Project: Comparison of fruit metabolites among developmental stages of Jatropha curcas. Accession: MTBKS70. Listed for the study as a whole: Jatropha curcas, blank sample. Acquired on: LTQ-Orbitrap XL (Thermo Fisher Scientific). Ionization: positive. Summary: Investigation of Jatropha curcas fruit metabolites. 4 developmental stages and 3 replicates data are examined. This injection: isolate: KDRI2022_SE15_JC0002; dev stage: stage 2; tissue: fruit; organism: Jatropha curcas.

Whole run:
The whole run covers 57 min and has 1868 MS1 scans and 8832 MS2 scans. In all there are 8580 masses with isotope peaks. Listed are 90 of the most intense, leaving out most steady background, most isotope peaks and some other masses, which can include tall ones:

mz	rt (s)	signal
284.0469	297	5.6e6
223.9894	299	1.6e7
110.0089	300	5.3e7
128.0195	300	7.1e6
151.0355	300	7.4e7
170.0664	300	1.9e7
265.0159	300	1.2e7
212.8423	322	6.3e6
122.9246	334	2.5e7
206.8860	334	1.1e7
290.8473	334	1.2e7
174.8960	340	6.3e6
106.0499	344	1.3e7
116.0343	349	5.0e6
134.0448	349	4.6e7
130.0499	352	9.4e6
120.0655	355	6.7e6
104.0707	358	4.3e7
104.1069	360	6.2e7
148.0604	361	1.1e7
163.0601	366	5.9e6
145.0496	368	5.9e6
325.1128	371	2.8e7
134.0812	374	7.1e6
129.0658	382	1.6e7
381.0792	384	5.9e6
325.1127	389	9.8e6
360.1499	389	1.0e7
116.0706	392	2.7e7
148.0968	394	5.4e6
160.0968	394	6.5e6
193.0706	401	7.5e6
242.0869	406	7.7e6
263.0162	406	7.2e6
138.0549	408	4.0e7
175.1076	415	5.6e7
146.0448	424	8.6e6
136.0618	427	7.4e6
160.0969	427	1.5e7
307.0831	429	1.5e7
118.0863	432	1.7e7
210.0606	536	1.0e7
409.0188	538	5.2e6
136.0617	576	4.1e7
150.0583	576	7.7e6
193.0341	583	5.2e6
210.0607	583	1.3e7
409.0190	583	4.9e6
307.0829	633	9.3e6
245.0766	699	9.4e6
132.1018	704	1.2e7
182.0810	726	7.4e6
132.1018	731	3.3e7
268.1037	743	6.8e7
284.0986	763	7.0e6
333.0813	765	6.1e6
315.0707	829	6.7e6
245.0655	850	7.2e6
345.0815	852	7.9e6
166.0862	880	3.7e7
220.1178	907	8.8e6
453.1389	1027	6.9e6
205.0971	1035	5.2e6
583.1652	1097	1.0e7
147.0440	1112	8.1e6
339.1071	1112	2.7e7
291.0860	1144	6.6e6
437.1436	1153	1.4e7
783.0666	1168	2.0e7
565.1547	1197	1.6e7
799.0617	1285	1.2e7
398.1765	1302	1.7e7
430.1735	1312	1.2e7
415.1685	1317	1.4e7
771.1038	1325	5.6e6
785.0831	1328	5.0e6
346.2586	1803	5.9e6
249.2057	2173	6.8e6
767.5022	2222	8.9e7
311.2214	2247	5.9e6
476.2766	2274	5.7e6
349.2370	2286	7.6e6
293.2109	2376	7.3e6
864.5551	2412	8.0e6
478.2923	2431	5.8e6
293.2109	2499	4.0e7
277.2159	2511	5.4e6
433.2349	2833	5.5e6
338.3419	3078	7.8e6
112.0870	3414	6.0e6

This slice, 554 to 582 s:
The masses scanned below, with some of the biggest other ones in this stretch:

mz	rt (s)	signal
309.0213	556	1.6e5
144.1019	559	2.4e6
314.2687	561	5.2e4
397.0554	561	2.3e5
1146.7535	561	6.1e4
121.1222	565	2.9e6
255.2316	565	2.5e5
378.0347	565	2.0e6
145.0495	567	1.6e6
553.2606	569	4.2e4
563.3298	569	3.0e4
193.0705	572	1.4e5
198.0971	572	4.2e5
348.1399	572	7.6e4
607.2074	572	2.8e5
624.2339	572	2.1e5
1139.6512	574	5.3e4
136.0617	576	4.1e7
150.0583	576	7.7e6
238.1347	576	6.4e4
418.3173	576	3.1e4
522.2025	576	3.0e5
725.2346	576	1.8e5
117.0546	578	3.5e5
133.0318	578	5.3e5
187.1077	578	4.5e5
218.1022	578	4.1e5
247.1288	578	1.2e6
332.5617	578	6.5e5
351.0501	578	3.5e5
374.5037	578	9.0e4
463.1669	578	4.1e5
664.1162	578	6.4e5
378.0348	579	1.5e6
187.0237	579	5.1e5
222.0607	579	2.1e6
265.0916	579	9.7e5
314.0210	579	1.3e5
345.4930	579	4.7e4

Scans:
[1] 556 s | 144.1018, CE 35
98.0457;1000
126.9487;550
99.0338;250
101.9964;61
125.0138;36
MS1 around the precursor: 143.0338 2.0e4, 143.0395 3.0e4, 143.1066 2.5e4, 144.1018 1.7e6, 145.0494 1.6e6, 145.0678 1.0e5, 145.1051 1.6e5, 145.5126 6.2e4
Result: Ion formula probably C7H14NO2+. Some main peaks are unassigned, so the spectrum may be mixed.

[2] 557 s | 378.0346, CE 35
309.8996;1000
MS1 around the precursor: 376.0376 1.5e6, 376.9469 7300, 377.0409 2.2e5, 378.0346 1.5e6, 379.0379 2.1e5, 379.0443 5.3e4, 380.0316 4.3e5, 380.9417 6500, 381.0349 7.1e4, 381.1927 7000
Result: Likely inorganic or metal-containing ion. A better scan would help confirm this.

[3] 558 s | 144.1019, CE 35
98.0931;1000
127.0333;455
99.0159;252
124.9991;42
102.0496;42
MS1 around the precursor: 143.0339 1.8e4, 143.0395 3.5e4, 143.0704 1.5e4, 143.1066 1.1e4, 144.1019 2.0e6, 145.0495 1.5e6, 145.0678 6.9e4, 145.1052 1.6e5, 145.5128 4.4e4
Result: Ion formula probably C7H14NO2+.

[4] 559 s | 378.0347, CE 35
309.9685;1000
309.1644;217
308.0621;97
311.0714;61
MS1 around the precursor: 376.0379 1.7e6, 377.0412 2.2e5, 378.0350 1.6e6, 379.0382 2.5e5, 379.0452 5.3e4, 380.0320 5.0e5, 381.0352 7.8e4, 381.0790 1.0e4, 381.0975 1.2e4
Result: Likely inorganic or metal-containing ion. A better scan would help confirm this.

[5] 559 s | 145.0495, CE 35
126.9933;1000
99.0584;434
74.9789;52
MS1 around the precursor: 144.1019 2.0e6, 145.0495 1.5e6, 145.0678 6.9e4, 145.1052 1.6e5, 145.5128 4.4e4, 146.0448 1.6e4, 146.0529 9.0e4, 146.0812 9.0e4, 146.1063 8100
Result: Ion formula probably C6H9O4+. A better scan would help confirm this. Some main peaks are unassigned, so the spectrum may be mixed.

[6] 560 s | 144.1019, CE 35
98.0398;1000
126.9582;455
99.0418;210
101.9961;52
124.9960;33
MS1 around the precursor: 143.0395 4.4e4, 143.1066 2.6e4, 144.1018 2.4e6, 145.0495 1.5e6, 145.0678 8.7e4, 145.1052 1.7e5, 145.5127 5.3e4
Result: Ion formula C7H14NO2+; adduct and structure open. Some main peaks are unassigned, so the spectrum may be mixed.

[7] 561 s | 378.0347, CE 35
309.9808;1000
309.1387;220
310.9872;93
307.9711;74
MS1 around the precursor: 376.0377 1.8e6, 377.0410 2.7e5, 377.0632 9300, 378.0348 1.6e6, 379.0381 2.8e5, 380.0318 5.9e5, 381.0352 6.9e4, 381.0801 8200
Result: Likely inorganic or metal-containing ion.

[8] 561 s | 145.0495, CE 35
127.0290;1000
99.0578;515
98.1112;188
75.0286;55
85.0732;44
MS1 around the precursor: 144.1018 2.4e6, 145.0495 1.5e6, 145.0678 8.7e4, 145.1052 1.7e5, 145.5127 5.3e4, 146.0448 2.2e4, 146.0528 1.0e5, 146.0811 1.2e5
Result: Ion formula probably C6H9O4+. A better scan would help confirm this. Some main peaks are unassigned, so the spectrum may be mixed.

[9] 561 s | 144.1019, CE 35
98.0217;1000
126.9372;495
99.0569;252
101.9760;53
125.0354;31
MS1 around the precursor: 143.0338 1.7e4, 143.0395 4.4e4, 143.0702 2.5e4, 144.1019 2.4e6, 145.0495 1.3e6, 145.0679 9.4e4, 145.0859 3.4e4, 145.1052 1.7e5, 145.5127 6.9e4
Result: Ion formula probably C7H14NO2+. Some main peaks are unassigned, so the spectrum may be mixed.

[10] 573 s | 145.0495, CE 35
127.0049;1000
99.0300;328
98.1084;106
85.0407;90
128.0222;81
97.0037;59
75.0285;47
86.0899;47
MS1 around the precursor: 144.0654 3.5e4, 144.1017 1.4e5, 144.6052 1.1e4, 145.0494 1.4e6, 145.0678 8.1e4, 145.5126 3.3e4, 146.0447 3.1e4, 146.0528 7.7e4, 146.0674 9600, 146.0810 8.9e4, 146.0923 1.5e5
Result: Ion formula C6H9O4+; adduct and structure open. A better scan would help confirm this. Some main peaks are unassigned, so the spectrum may be mixed.

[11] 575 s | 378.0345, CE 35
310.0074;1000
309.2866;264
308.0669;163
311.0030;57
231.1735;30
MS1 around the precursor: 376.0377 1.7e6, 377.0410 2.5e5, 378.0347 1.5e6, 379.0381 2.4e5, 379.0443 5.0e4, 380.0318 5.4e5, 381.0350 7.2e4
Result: Likely inorganic or metal-containing ion. A better scan would help confirm this.

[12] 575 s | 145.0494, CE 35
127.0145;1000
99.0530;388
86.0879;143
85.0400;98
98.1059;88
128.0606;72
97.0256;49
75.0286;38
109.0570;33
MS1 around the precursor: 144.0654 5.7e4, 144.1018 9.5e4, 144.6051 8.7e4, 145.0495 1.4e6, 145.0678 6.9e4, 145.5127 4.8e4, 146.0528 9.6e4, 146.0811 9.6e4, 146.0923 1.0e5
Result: Ion formula probably C6H9O4+. A better scan would help confirm this. Some main peaks are unassigned, so the spectrum may be mixed.

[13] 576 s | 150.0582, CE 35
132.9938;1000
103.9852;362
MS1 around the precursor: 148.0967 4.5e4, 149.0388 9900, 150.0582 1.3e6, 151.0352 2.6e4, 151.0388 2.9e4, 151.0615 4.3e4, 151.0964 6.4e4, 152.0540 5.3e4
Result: Ion formula probably C5H12NO2S+. A better scan would help confirm this. Some main peaks are unassigned, so the spectrum may be mixed.

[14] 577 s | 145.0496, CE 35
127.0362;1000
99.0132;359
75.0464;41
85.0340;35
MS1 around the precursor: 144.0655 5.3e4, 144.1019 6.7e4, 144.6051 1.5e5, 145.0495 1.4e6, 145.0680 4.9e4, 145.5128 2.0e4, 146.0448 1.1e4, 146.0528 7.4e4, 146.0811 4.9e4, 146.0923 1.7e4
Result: Ion formula probably C6H9O4+.

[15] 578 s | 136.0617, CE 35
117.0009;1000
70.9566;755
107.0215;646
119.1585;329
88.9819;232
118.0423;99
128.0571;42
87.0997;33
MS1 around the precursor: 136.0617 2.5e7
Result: Ion formula probably C5H6N5+. Some main peaks are unassigned, so the spectrum may be mixed.

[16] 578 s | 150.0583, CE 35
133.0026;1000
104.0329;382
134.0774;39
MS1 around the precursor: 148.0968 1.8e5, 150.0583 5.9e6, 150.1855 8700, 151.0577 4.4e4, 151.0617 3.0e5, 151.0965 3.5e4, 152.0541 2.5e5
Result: Ion formula probably C5H12NO2S+. A better scan would help confirm this. Some main peaks are unassigned, so the spectrum may be mixed.

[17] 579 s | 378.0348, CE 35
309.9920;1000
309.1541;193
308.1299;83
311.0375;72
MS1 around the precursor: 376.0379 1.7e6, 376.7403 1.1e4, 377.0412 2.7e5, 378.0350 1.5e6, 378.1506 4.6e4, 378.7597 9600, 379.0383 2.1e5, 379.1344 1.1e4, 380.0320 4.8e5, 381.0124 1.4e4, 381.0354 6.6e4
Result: Likely inorganic or metal-containing ion. A better scan would help confirm this.

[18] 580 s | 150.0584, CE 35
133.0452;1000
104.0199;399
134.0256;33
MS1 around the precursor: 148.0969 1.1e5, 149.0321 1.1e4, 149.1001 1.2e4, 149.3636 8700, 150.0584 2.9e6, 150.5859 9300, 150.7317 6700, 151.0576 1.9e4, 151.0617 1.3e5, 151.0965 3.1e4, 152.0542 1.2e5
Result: Ion formula probably C5H12NO2S+. A better scan would help confirm this. Some main peaks are unassigned, so the spectrum may be mixed.

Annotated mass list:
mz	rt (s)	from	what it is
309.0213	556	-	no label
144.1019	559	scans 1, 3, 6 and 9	tentatively C7H14NO2+ (the spectrum may be mixed)
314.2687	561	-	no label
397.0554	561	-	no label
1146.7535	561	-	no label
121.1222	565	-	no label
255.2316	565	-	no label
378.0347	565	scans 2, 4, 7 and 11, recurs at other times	probably an inorganic or metal-containing ion (perhaps background, or a peak's tail)
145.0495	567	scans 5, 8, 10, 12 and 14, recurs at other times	tentatively C6H9O4+ (the spectrum may be mixed) (perhaps background, or a peak's tail)
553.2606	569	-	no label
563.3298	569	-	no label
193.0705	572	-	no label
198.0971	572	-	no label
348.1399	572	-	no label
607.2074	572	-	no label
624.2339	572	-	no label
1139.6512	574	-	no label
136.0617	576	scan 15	tentatively C5H6N5+ (the spectrum may be mixed)
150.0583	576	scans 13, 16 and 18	tentatively C5H12NO2S+ (the spectrum may be mixed)
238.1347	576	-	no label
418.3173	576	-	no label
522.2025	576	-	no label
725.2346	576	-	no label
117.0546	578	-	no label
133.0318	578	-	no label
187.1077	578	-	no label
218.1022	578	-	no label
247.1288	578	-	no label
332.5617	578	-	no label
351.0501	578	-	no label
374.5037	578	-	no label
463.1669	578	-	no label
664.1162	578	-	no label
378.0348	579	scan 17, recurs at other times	probably an inorganic or metal-containing ion (perhaps background, or a peak's tail)
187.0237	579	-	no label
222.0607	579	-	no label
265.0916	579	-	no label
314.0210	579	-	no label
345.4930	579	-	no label